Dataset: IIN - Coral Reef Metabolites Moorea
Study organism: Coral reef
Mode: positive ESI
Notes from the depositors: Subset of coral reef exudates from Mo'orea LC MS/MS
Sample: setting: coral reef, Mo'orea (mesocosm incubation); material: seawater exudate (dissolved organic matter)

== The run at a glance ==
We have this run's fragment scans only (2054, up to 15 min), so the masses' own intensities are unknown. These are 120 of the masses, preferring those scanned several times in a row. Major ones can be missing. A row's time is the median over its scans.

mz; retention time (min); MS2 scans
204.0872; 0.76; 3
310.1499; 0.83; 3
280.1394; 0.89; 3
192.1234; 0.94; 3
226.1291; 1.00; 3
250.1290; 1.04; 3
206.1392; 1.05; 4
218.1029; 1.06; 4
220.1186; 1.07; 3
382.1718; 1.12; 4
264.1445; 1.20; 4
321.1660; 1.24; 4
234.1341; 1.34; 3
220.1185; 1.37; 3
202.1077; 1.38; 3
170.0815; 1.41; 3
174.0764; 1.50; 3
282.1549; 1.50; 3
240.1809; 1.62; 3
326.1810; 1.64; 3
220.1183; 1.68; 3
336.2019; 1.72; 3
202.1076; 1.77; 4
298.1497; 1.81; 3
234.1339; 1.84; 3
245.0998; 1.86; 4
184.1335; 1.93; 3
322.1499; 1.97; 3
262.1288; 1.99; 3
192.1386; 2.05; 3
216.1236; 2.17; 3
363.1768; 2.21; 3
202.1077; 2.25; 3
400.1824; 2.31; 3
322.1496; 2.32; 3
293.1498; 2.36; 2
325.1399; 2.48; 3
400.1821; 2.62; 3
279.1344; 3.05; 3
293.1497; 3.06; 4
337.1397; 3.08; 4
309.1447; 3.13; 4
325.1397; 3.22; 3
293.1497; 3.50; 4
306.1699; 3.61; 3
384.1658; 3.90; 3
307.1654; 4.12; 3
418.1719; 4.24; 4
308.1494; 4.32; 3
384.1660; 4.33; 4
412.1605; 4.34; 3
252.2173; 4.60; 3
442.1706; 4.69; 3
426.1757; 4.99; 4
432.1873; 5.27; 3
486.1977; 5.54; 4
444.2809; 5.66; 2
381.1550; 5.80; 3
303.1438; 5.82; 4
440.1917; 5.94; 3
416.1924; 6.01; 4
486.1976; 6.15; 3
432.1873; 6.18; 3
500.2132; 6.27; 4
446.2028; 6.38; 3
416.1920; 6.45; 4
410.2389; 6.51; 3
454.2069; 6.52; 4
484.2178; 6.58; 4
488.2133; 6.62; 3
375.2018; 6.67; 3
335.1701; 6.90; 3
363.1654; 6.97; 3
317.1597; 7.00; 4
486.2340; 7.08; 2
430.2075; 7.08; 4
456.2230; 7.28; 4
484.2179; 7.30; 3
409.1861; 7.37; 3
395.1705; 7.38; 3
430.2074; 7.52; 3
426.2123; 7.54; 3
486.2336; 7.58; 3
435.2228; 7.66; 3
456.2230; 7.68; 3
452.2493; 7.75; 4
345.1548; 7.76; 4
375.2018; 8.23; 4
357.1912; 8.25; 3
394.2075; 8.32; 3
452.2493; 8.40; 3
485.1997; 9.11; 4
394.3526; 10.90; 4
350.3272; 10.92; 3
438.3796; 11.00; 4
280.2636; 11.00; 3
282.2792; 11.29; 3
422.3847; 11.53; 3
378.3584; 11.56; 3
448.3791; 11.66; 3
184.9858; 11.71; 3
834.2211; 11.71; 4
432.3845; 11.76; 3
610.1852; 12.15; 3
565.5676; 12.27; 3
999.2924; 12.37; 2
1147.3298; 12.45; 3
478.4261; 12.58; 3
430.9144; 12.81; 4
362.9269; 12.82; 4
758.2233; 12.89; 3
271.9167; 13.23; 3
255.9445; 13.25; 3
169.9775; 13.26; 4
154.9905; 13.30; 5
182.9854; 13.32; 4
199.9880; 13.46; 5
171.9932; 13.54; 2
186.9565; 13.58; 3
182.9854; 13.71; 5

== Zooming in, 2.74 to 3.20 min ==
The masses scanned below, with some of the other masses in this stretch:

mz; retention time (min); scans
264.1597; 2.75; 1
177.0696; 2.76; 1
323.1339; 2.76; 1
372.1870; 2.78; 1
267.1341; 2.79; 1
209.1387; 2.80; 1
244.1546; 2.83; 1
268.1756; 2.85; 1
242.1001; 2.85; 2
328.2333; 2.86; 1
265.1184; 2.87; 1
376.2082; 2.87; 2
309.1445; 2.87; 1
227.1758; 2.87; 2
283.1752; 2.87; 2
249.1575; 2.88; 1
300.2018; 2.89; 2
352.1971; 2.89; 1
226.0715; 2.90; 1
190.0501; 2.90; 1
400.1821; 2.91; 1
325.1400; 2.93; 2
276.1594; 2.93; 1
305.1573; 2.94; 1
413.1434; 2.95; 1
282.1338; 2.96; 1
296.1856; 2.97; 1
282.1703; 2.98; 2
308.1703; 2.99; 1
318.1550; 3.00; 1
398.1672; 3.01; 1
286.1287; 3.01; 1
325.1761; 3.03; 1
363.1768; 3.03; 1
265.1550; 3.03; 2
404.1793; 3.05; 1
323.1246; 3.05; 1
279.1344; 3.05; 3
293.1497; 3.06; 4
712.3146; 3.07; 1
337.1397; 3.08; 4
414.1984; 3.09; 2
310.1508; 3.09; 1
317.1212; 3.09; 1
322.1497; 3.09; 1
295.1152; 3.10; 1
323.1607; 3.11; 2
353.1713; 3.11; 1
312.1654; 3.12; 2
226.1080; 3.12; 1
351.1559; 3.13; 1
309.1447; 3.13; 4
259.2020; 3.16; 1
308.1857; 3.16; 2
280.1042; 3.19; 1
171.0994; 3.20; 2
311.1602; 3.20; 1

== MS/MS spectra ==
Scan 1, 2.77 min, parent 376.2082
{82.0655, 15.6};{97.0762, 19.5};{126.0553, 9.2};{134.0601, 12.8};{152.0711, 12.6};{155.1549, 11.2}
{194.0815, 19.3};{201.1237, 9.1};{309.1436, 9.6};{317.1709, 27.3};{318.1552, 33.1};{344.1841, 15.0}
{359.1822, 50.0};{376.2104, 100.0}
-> Precursor ion composition C16H30N3O7+; no structure assigned.

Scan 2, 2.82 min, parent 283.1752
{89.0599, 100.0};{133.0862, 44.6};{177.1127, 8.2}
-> Level 2: Hexaethylene glycol | C12H26O7 | [M+H]+ | OCCOCCOCCOCCOCCOCCO. Compound class: Organooxygen compounds.

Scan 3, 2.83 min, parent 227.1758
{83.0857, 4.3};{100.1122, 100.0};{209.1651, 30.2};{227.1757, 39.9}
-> Composition C12H23N2O2+; not identified further. Confidence 1.00.

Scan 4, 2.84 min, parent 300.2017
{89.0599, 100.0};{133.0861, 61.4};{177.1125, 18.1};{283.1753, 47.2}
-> Appears at about the same time as scan 2, and together they fit one molecule, C12H26O7, as [M+H]+ there and [M+NH4]+ here. [M+NH4]+ of C12H26O7: Hexaethylene glycol, OCCOCCOCCOCCOCCOCCO. Confidence 0.95. Class: Organooxygen compounds.
Possible structures for C12H26O7 [M+NH4]+ (probability):
- Hexaethylene glycol, OCCOCCOCCOCCOCCOCCO, p=0.95
- other, p=0.05

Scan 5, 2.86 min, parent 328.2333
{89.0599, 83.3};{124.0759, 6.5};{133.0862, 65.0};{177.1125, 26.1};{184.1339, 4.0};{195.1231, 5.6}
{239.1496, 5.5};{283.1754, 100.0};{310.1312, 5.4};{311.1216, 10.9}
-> C14H34NO7+; most likely C14H30O7 as [M+NH4]+. No structure assigned. Confidence 0.96. Class: Organooxygen compounds.

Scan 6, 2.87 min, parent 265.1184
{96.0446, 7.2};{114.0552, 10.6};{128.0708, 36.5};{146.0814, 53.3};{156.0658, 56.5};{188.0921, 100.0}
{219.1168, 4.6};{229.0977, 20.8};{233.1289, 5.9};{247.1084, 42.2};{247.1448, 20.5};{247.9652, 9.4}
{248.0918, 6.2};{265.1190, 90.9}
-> Composition C13H17N2O4+; not identified further. Confidence 0.99.

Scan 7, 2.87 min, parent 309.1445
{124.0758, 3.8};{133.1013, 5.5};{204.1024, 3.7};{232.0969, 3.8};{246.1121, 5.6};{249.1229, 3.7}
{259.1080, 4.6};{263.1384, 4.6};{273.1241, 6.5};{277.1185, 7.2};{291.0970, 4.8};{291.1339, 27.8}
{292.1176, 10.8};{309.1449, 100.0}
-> Composition C15H21N2O5+; not identified further. Confidence 0.98.

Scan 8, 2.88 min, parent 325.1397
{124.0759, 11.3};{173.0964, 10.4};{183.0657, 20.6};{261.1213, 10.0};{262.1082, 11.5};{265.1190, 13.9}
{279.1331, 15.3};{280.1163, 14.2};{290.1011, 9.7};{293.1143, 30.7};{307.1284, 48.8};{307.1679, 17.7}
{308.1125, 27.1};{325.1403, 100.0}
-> Composition C15H21N2O6+; not identified further. Confidence 0.99.

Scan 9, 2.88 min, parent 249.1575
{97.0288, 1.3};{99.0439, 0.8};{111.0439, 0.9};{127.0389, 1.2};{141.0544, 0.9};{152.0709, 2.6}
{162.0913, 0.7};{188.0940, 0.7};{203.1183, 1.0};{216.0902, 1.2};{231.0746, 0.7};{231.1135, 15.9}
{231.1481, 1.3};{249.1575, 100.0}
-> Composition C12H22N2NaO2+; not identified further. Another ion of the same compound would help confirm this.

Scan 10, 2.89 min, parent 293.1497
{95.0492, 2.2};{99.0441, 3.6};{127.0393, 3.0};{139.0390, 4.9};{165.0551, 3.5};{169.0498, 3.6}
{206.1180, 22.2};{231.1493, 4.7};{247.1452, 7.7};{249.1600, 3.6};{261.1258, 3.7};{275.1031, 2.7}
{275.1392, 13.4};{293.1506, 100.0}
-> Composition C15H21N2O4+; not identified further. Confidence 0.99.

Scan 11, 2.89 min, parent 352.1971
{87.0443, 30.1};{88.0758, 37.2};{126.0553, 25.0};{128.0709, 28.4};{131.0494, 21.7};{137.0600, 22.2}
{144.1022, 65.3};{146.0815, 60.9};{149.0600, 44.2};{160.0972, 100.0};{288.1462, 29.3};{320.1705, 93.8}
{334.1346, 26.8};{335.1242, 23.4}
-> C15H30NO8+; most likely C15H29NO8 as [M+H]+. No structure assigned. Confidence 0.95. Class: Organooxygen compounds.

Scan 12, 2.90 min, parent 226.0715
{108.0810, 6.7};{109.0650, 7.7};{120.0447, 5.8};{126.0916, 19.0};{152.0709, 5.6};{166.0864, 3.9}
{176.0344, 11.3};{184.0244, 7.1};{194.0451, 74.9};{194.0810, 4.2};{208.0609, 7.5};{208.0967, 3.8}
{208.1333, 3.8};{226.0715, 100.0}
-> Precursor loses H2O to 208.0609, CH4O to 194.0451. Tentative composition C10H12NO5+. The call may need more than this one scan. Confidence 0.57.

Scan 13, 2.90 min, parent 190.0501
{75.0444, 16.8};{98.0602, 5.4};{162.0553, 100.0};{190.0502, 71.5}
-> C10H8NO3+; most likely C10H7NO3 as [M+H]+. No structure assigned. Confidence 0.94.
Possible structures for C10H7NO3 [M+H]+ (probability):
- Kynurenic acid, O=C(O)c1cc(=O)c2ccccc2[nH]1, p=0.26
- 8-hydroxy-2-quinolinecarboxylic acid, O=C(O)c1ccc2cccc(O)c2n1, p=0.03
- other, p=0.71

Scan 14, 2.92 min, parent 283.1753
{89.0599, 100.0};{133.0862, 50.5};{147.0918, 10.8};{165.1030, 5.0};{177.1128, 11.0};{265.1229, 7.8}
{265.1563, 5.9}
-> Small ions: 133.0862 C6H13O3+, 89.0599 C4H9O2+. Ranked ion formulas (unconfirmed): C12H27O7+ 0.63. If right, neutral C12H26O7, [M+H]+. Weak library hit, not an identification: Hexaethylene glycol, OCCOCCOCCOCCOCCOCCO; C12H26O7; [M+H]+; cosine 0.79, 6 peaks.

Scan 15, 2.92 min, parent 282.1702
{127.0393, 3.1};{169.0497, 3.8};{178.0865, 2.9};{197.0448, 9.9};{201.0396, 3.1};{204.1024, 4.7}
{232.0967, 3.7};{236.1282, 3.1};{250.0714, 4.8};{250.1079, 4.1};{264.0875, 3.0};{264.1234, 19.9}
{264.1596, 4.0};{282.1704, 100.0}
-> Precursor loses H2O to 264.1596, C2H6O to 236.1282. C15H24NO4+; most likely C15H23NO4 as [M+H]+. No structure assigned.

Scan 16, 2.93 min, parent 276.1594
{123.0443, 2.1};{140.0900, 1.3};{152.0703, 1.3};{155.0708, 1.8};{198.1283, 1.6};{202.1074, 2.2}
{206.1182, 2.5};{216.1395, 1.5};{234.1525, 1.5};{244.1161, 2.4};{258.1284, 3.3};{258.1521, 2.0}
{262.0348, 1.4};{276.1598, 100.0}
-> Tentative composition C16H22NO3+. Confidence 0.56.

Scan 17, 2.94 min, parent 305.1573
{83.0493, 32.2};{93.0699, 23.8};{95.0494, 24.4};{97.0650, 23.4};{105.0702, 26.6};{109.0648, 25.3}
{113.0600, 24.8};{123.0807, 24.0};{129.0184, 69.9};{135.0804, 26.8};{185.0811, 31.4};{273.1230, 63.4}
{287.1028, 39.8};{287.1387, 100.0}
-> Elutes with scan 2, and the two masses fit one molecule, C12H26O7, as [M+H]+ there and [M+Na]+ here. Going by this scan only: Small ions: 135.0804 C9H11O+, 113.0600 C6H9O2+, 109.0648 C7H9O+, 105.0702 C8H9+, 83.0493 C5H7O+.

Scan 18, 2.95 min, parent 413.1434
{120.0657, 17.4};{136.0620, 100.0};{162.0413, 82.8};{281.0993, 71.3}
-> Level 2: N6-Threonylcarbamoyladenosine | C15H20N6O8 | [M+H]+ | CC(O)C(NC(=O)Nc1ncnc2c1ncn2C1OC(CO)C(O)C1O)C(=O)O. (Nucleosides, nucleotides, and analogues / Purine nucleosides)

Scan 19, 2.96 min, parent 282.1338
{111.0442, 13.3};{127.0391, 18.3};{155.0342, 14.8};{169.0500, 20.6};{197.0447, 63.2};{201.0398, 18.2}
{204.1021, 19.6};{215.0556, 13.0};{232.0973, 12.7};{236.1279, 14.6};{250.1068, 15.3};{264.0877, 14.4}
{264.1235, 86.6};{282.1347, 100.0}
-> Composition C14H20NO5+; not identified further. Confidence 1.00.

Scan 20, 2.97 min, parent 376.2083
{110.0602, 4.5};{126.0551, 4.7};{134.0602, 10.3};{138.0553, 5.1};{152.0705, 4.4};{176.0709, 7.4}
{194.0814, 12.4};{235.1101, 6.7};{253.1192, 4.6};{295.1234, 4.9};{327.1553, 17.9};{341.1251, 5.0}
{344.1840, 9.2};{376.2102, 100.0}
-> Small ions: 152.0705 C8H10NO2+, 138.0553 C7H8NO2+, 126.0551 C6H8NO2+, 110.0602 C6H8NO+. Ranked ion formulas (unconfirmed): C16H30N3O7+ 0.56.

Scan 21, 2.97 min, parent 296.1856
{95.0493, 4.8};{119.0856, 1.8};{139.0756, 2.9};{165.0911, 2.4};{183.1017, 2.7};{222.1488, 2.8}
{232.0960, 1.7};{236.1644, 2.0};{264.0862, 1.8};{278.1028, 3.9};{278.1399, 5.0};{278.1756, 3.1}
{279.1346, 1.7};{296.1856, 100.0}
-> Precursor loses H2O to 278.1756, C2H4O2 to 236.1644. Tentative composition C16H26NO4+. Confidence 0.80.

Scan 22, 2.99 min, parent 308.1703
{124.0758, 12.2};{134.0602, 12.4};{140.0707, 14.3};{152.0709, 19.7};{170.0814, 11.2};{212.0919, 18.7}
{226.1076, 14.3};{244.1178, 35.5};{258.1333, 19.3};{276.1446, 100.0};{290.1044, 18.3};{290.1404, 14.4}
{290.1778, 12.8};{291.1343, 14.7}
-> Precursor loses CH4O to 276.1446. Ranked ion formulas (unconfirmed): C13H26NO7+ 0.45.

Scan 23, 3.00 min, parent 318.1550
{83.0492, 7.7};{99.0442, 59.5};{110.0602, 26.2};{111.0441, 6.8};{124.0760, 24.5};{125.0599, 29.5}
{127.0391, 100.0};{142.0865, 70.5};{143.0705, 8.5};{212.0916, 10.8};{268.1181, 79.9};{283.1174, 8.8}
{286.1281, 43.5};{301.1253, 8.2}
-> Composition C14H24NO7+; not identified further. Confidence 0.99.

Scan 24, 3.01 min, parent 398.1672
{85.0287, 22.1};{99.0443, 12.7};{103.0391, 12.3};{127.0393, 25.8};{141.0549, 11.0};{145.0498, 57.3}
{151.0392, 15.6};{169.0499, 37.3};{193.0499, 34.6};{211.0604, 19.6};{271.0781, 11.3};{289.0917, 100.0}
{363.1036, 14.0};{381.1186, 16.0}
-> Small ions: 169.0499 C8H9O4+, 145.0498 C6H9O4+, 127.0393 C6H7O3+, 99.0443 C5H7O2+, 85.0287 C4H5O2+.

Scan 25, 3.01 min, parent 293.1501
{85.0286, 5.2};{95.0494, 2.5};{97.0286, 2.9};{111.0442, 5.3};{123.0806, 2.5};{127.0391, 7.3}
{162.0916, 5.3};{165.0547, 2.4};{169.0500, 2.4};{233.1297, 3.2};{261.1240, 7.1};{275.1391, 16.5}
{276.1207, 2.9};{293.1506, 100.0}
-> Precursor loses H2O to 275.1391, CH4O to 261.1240, C2H4O2 to 233.1297. C15H21N2O4+; most likely C15H20N2O4 as [M+H]+. No structure assigned. This scan alone may not settle the call. Confidence 0.72.

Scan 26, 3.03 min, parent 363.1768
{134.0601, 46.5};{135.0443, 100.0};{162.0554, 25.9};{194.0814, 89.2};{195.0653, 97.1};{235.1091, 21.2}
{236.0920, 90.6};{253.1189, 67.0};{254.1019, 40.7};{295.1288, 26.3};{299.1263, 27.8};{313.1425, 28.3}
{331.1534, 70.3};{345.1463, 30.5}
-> C15H27N2O8+; most likely C15H26N2O8 as [M+H]+. No structure assigned. Confidence 0.79.

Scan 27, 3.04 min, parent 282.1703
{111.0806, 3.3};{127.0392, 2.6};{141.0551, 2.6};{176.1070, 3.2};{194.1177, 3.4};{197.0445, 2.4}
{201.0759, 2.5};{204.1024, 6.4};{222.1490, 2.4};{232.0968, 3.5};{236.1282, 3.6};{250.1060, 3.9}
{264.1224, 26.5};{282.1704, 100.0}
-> Precursor loses C2H6O to 236.1282. Tentative composition C15H24NO4+.

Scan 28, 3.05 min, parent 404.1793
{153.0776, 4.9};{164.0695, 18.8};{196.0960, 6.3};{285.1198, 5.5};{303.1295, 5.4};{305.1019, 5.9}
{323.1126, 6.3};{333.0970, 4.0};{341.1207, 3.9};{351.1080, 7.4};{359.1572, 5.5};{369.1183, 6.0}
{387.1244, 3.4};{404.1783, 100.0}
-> Likely metal adduct ion. Confidence 0.65.

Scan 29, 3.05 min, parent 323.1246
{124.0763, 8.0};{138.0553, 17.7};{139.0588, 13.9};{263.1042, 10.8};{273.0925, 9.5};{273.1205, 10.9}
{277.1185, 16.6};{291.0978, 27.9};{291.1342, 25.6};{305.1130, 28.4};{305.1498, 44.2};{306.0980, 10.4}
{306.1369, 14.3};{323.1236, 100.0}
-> Precursor loses H2O to 305.1130, CH4O to 291.0978, CH2O2 to 277.1185, C2H4O2 to 263.1042. Tentative composition C15H19N2O6+. Confidence 0.76.

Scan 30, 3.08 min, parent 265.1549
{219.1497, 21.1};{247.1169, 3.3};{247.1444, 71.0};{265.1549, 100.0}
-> Composition C14H21N2O3+; not identified further. Confidence 1.00.

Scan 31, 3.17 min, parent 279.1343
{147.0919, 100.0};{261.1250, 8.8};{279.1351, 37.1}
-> Composition C14H19N2O4+; not identified further. Confidence 1.00. Class: Nucleoside and nucleotide analogues.

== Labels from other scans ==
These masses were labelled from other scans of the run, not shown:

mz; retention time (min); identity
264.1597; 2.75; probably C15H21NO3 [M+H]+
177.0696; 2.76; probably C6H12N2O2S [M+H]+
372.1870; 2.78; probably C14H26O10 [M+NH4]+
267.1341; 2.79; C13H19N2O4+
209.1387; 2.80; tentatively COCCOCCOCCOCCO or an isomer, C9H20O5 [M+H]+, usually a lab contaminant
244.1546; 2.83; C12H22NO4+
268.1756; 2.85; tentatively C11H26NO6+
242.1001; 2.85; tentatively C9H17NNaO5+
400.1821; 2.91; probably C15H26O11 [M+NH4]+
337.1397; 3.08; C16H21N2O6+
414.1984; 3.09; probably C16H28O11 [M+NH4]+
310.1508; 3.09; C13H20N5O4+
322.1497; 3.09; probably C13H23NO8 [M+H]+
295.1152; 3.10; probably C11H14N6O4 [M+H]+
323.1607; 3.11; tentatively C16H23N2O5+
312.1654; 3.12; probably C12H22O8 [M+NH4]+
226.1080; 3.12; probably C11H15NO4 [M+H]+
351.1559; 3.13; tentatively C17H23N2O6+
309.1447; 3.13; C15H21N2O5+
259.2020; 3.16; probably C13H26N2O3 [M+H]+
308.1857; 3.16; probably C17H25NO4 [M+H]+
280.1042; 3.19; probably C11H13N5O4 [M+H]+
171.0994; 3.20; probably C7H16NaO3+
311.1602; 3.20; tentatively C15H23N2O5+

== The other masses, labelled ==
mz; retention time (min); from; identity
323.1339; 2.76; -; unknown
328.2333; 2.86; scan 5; probably C14H30O7 [M+NH4]+, in a PEG-type series, so probably a contaminant
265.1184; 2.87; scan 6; C13H17N2O4+
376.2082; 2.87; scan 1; C16H30N3O7+
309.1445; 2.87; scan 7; C15H21N2O5+
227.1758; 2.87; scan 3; C12H23N2O2+
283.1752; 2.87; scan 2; putatively Hexaethylene glycol, C12H26O7 [M+H]+, usually a lab contaminant
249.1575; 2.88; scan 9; probably C12H22N2NaO2+
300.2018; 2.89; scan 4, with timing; probably [M+NH4]+ of the molecule that gives 283.1752 (putatively Hexaethylene glycol), usually a lab contaminant
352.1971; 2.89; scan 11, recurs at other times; probably C15H29NO8 [M+H]+ (perhaps background, or a peak's tail)
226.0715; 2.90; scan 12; tentatively C10H12NO5+
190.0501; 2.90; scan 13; probably C10H7NO3 [M+H]+
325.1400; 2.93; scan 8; C15H21N2O6+
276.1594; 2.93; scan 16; tentatively C16H22NO3+
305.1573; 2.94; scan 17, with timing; probably [M+Na]+ of the molecule that gives 283.1752 (putatively Hexaethylene glycol), usually a lab contaminant
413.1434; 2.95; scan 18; putatively N6-Threonylcarbamoyladenosine, C15H20N6O8 [M+H]+
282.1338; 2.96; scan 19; C14H20NO5+
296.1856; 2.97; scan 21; tentatively C16H26NO4+
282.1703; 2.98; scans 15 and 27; probably C15H23NO4 [M+H]+
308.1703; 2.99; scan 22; unknown
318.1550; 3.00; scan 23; C14H24NO7+
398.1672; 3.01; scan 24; unknown
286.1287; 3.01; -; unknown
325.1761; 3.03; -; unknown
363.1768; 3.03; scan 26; probably C15H26N2O8 [M+H]+
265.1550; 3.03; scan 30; C14H21N2O3+
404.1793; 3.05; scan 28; probably a metal adduct ion
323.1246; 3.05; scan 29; tentatively C15H19N2O6+
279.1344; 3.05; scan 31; C14H19N2O4+
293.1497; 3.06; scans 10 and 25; probably C15H20N2O4 [M+H]+
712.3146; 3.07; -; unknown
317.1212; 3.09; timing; probably [M+Na]+ of the molecule that gives 312.1654 (C12H22O8)
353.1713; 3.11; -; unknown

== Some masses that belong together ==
- At 2.87 min, 3 masses probably come from one molecule, putatively Hexaethylene glycol (C12H26O7), usually a lab contaminant: 283.1752 [M+H]+, 305.1573 [M+Na]+ and 300.2018 [M+NH4]+.
- At 3.12 min, 2 masses probably come from one molecule, C12H22O8: 312.1654 [M+NH4]+ and 317.1212 [M+Na]+.